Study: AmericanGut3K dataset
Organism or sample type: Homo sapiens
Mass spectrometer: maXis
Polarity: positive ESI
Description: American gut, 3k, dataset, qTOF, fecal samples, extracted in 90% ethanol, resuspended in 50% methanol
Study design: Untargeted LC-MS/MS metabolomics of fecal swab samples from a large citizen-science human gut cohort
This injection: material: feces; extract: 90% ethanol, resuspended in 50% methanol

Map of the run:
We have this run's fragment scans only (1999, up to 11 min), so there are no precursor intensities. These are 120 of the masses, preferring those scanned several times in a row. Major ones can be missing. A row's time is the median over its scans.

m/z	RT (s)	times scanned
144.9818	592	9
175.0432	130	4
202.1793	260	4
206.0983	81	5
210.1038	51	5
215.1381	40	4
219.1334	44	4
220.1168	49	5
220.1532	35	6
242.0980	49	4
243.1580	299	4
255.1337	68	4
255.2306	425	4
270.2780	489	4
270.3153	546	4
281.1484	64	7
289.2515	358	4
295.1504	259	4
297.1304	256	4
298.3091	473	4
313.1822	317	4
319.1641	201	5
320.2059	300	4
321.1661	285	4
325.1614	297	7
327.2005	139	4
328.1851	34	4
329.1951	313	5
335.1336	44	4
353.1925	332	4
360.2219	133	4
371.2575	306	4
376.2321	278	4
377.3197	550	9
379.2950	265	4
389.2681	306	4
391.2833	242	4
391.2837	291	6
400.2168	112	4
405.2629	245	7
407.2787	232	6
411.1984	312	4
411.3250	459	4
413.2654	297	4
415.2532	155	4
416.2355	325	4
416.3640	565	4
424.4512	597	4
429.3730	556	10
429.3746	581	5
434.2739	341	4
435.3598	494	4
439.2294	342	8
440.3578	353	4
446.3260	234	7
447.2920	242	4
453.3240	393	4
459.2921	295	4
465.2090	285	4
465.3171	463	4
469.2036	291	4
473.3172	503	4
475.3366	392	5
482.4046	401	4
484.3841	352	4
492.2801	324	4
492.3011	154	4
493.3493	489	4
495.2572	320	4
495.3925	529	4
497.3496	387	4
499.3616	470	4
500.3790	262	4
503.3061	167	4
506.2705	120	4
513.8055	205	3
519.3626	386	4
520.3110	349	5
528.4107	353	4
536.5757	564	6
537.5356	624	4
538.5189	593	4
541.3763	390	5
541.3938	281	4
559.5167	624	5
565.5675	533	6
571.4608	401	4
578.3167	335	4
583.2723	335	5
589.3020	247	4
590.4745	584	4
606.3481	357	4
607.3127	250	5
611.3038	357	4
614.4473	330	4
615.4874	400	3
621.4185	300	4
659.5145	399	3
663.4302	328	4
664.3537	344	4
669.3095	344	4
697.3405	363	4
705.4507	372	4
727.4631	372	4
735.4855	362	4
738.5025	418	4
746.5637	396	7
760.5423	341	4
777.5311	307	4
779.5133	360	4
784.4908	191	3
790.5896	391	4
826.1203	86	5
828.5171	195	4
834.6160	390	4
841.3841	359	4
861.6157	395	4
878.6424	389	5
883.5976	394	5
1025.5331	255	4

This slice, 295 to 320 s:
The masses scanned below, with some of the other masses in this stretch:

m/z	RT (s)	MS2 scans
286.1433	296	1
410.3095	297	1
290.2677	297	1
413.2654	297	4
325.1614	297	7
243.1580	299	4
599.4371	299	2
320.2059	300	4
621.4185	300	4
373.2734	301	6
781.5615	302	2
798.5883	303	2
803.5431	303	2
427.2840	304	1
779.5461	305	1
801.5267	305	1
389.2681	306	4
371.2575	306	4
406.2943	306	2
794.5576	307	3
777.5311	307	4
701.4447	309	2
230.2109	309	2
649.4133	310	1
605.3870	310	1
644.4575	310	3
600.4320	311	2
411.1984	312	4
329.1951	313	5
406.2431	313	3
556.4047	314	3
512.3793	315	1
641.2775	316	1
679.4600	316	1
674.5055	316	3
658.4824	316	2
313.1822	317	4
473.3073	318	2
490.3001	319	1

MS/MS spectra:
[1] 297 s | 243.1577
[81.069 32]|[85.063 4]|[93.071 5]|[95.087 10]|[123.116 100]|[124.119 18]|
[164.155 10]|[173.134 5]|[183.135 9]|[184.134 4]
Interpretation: C13H23O4+; most likely C13H22O4 as [M+H]+. No structure assigned. This scan alone may not settle the call. Estimated probability 0.86.
Peak formulas, by exact mass: m/z 81.069 C6H9+ loss of C7H14O4; m/z 85.063 C5H9O+ loss of C8H14O3; m/z 123.116 C9H15+ loss of C4H8O4

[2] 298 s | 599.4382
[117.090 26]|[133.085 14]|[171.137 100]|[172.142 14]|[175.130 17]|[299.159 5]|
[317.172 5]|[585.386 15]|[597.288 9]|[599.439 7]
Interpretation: Tentatively PPG (10), CC(O)COC(C)COC(C)COC(C)COC(C)COC(C)COC(C)COC(C)COC(C)COC(C)CO or a related isomer (C30H62O11, [M+H]+). This scan alone may not settle the call. Estimated probability 0.69.
Peak formulas, by exact mass: m/z 117.090 C6H13O2+; m/z 133.085 C6H13O3+; m/z 171.137 C10H19O2+; m/z 317.172 C19H25O4+; m/z 599.439 C30H63O11+ precursor
Structure candidates for C30H62O11 [M+H]+, most likely first: 0.46 PPG (10), CC(O)COC(C)COC(C)COC(C)COC(C)COC(C)COC(C)COC(C)COC(C)COC(C)CO; 0.16 CC(O)COC(C)COC(C)COC(C)COC(C)COCC(C)OCC(C)OCC(C)OCC(C)OCC(C)O; 0.38 other

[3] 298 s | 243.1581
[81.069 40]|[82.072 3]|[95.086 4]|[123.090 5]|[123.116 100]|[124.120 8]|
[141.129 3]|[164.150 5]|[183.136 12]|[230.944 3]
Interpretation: C13H23O4+; most likely C13H22O4 as [M+H]+. No structure assigned. This scan alone may not settle the call. Estimated probability 0.88.
Peak formulas, by exact mass: m/z 81.069 C6H9+ loss of C7H14O4; m/z 123.116 C9H15+ loss of C4H8O4; m/z 183.136 C11H19O2+ loss of C2H4O2

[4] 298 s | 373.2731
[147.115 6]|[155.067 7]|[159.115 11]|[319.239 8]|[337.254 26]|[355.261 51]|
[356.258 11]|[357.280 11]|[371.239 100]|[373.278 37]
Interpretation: C24H37O3+; most likely C24H36O3 as [M+H]+. No structure assigned.

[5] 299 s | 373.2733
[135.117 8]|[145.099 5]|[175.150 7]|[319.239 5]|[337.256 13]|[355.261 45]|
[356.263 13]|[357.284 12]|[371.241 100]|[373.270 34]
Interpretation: C24H37O3+; most likely C24H36O3 as [M+H]+. No structure assigned. Some main peaks are unassigned, so the spectrum may be mixed.

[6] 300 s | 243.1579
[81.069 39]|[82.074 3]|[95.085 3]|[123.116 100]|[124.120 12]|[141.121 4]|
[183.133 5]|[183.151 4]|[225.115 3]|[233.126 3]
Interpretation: C13H23O4+; most likely C13H22O4 as [M+H]+. No structure assigned. This scan alone may not settle the call. Estimated probability 0.88.
Peak formulas, by exact mass: m/z 81.069 C6H9+ loss of C7H14O4; m/z 123.116 C9H15+ loss of C4H8O4

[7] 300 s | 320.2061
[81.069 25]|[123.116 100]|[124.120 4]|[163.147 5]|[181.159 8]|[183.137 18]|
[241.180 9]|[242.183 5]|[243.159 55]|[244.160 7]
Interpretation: C15H30NO6+; most likely C15H26O6 as [M+NH4]+. No structure assigned. This scan alone may not settle the call. Estimated probability 0.86.
Peak formulas, by exact mass: m/z 81.069 C6H9+; m/z 123.116 C9H15+ loss of C6H15NO6; m/z 163.147 C12H19+; m/z 183.137 C11H19O2+ loss of C4H11NO4

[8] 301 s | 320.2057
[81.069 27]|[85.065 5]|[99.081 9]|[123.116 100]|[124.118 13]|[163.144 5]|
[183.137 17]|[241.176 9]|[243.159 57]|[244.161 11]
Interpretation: C15H30NO6+; most likely C15H26O6 as [M+NH4]+. No structure assigned. This scan alone may not settle the call. Estimated probability 0.85.
Peak formulas, by exact mass: m/z 81.069 C6H9+; m/z 123.116 C9H15+ loss of C6H15NO6; m/z 183.137 C11H19O2+ loss of C4H11NO4

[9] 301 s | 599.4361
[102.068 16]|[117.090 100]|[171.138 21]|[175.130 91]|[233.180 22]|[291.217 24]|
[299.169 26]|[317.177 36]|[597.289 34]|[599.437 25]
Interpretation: Likely PPG (10), CC(O)COC(C)COC(C)COC(C)COC(C)COC(C)COC(C)COC(C)COC(C)COC(C)CO or a close isomer (C30H62O11, [M+H]+).

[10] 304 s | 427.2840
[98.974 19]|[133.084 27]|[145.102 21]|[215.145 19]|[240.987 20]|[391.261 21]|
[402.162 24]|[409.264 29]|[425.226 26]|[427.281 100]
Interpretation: Tentative composition C27H39O4+. Some main peaks are unassigned, so the spectrum may be mixed.

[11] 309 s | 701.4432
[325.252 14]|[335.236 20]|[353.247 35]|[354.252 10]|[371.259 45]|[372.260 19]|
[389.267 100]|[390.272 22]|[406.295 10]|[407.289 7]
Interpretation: Ranked ion formulas (unconfirmed): C43H56F3N4O+ 0.30. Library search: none.

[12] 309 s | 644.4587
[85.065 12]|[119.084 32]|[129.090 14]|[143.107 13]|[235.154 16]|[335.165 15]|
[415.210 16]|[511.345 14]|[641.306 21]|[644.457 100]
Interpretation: Fragments with one fitting formula: 85.065 C5H9O+. No formula scored well. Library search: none.

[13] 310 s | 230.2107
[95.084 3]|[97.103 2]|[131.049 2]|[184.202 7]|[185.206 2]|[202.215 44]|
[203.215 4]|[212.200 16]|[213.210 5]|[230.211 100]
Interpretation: C13H28NO2+; most likely C13H27NO2 as [M+H]+. No structure assigned. This scan alone may not settle the call. Estimated probability 0.87.
Peak formulas, by exact mass: m/z 202.215 C12H28NO+ loss of CO; m/z 212.200 C13H26NO+ loss of H2O; m/z 230.211 C13H28NO2+ precursor

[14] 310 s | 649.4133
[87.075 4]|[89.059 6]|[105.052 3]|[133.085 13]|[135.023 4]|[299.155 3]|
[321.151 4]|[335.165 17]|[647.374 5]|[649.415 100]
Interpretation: Fragments with one fitting formula: 89.059 C4H9O2+. No formula scored well. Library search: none.

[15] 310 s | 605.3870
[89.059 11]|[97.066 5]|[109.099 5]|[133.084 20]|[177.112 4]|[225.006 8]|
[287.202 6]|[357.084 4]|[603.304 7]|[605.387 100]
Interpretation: Fragments with one fitting formula: 89.059 C4H9O2+. No formula scored well. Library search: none.

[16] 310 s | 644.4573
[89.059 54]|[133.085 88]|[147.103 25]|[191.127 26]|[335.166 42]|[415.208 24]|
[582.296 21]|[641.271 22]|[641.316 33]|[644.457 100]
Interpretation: Tentative composition C31H66NO12+.

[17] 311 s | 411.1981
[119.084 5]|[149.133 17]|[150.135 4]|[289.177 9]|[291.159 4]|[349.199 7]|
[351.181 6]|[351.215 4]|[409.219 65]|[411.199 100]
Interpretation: The ion is C19H32NaO8+. This scan alone may not settle the call.

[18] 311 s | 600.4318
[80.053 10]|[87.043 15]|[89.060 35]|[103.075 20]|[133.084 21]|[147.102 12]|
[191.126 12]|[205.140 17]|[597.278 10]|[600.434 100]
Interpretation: Fragments with one fitting formula: 103.075 C5H11O2+, 89.060 C4H9O2+, 87.043 C4H7O2+. No formula scored well. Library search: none.

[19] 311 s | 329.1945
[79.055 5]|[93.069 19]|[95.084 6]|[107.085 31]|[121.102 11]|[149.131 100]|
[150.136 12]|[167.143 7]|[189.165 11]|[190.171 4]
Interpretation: C17H29O6+; most likely C17H28O6 as [M+H]+. No structure assigned. Estimated probability 0.87. Likely class: Carboxylic acids and derivatives.
Peak formulas, by exact mass: m/z 93.069 C7H9+; m/z 95.084 C7H11+; m/z 107.085 C8H11+; m/z 149.131 C11H17+ loss of C6H12O6; m/z 167.143 C11H19O+ loss of C6H10O5

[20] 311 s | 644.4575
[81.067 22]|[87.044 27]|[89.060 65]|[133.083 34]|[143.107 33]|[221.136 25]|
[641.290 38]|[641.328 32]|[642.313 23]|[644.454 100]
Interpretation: Fragments with one fitting formula: 87.044 C4H7O2+. No formula scored well. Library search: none.

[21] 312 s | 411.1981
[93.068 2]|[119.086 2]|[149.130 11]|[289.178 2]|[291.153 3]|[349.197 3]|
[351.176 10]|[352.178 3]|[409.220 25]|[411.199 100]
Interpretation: Tentative composition C19H32NaO8+. This scan alone may not settle the call.

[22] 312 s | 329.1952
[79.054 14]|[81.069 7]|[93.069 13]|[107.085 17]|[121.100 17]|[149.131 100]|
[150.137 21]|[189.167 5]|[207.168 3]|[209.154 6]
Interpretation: C17H29O6+; most likely C17H28O6 as [M+H]+. No structure assigned. Estimated probability 0.87. Likely class: Carboxylic acids and derivatives.
Peak formulas, by exact mass: m/z 79.054 C6H7+; m/z 81.069 C6H9+; m/z 93.069 C7H9+; m/z 107.085 C8H11+; m/z 121.100 C9H13+; m/z 149.131 C11H17+ loss of C6H12O6

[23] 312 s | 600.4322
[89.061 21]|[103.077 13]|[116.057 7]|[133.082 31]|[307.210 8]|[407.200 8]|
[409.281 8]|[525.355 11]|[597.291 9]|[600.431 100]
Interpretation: No formula scored well. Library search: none.

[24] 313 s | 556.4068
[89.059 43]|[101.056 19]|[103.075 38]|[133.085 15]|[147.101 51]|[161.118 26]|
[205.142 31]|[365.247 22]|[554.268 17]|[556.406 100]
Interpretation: Fragments with one fitting formula: 147.101 C7H15O3+, 103.075 C5H11O2+, 89.059 C4H9O2+. No formula scored well. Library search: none.

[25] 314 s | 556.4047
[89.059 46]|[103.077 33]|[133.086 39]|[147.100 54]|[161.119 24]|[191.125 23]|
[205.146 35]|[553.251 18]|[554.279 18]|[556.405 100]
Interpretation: Fragments with one fitting formula: 89.059 C4H9O2+. No formula scored well. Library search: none.

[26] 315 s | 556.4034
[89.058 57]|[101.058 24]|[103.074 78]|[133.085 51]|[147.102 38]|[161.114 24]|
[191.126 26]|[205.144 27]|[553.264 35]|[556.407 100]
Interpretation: No formula scored well. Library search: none.

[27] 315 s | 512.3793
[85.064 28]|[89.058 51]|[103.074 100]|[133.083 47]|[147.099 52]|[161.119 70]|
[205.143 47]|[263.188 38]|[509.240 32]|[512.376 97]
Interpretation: Fragments with one fitting formula: 89.058 C4H9O2+. No formula scored well. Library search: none.

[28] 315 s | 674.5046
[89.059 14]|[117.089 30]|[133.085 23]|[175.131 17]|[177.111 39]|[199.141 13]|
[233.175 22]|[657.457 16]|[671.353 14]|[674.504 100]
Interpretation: The ion is C33H72NO12+. Estimated probability 0.94. Likely class: Organooxygen compounds. This scan alone may not settle the call.
Peak formulas, by exact mass: m/z 89.059 C4H9O2+; m/z 117.089 C6H13O2+; m/z 133.085 C6H13O3+; m/z 175.131 C9H19O3+; m/z 233.175 C15H23NO+•; m/z 674.504 C33H72NO12+ precursor

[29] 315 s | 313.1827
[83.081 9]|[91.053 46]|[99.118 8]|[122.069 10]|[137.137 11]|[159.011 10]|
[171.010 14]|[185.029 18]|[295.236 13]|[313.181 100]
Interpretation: Tentative composition C17H29O3S+. This scan alone may not settle the call.

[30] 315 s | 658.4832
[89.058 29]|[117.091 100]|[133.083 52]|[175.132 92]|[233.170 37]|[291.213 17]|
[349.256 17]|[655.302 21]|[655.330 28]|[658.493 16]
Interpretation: Fragments with one fitting formula: 117.091 C6H13O2+. No formula scored well. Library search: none.

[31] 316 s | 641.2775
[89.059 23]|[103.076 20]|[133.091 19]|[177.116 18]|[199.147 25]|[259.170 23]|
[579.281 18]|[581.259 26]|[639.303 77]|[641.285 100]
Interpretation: Fragments with one fitting formula: 89.059 C4H9O2+. No formula scored well. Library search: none.

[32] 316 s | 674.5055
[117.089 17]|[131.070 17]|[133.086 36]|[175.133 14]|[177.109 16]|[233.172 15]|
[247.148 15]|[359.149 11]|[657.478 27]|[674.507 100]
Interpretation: Fragments with one fitting formula: 131.070 C6H11O3+. No formula scored well. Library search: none.

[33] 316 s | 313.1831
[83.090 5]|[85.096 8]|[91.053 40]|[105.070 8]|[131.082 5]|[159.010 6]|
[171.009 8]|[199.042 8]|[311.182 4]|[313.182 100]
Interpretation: Tentative composition C17H29O3S+. Estimated probability 0.59.
Peak formulas, by exact mass: m/z 91.053 C7H7+; m/z 105.070 C8H9+; m/z 159.010 C6H7O3S+ loss of C11H22; m/z 171.009 C7H7O3S+ loss of C10H22; m/z 199.042 C9H11O3S+ loss of C8H18; m/z 313.182 C17H29O3S+ precursor
Structure candidates for C17H28O3S [M+H]+, most likely first: 0.10 4-undecylbenzenesulfonic acid, CCCCCCCCCCCc1ccc(S(=O)(=O)O)cc1; 0.04 C11-LAS, CCCCCCC(CCCC)c1ccc(S(=O)(=O)O)cc1; 0.86 other

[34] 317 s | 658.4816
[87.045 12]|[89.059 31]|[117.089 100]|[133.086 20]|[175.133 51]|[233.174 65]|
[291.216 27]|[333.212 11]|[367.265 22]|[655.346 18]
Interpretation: Fragments with one fitting formula: 133.086 C6H13O3+, 89.059 C4H9O2+. No formula scored well. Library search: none.

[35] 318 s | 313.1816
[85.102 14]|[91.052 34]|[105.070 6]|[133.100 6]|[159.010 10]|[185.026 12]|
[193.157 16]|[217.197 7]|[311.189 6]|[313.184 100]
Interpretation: Fragments with one fitting formula: 133.100 C10H13+, 85.102 C6H13+. No formula scored well. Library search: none.

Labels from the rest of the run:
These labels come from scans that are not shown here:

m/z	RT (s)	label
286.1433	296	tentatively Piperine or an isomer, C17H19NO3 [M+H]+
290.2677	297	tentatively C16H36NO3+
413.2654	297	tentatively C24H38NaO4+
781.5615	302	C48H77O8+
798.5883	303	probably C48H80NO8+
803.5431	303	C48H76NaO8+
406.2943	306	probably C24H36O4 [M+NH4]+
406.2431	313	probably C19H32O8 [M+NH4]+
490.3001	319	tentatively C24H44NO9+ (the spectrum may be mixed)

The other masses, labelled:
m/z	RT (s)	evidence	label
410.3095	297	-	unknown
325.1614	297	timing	probably [M+Na]+ of the molecule that gives 320.2059 (C15H26O6)
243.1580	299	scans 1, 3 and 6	probably C13H22O4 [M+H]+
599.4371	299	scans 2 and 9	likely PPG (10) or an isomer, C30H62O11 [M+H]+, usually a lab contaminant
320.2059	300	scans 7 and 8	probably C15H26O6 [M+NH4]+
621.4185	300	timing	probably [M+Na]+ of the molecule that gives 599.4371 (likely PPG (10) or an isomer), usually a lab contaminant
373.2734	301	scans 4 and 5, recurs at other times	probably C24H36O3 [M+H]+ (perhaps background, or a peak's tail)
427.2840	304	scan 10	tentatively C27H39O4+ (the spectrum may be mixed)
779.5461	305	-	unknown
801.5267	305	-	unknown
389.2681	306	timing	probably [M+H]+ of the molecule that gives 406.2943 (C24H36O4)
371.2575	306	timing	probably [M+H-H2O]+ of the molecule that gives 406.2943 (C24H36O4)
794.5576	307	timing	probably [2M+NH4]+ of the molecule that gives 406.2943 (C24H36O4)
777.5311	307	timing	probably [2M+H]+ of the molecule that gives 406.2943 (C24H36O4)
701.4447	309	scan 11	unknown
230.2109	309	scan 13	probably C13H27NO2 [M+H]+
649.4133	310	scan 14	unknown
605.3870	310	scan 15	unknown
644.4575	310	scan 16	tentatively C31H66NO12+
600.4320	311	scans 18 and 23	unknown
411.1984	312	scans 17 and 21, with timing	probably [M+Na]+ of the molecule that gives 406.2431 (C19H32O8)
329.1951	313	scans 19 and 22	probably C17H28O6 [M+H]+
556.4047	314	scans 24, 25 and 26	unknown
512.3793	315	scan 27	unknown
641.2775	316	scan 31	unknown
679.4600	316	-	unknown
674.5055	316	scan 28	probably C33H72NO12+
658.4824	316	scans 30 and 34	unknown
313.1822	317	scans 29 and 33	tentatively C17H29O3S+
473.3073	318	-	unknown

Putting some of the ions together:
- At 299 s, 2 masses probably come from one molecule, likely PPG (10) or an isomer (C30H62O11), usually a lab contaminant: 599.4371 [M+H]+ and 621.4185 [M+Na]+.
- At 300 s, 2 masses probably come from one molecule, C15H26O6: 320.2059 [M+NH4]+ and 325.1614 [M+Na]+.
- At 306 s, 5 masses probably come from one molecule, C24H36O4: 406.2943 [M+NH4]+, 389.2681 [M+H]+, 371.2575 [M+H-H2O]+, 777.5311 [2M+H]+ and 794.5576 [2M+NH4]+.
- At 313 s, 2 masses probably come from one molecule, C19H32O8: 406.2431 [M+NH4]+ and 411.1984 [M+Na]+.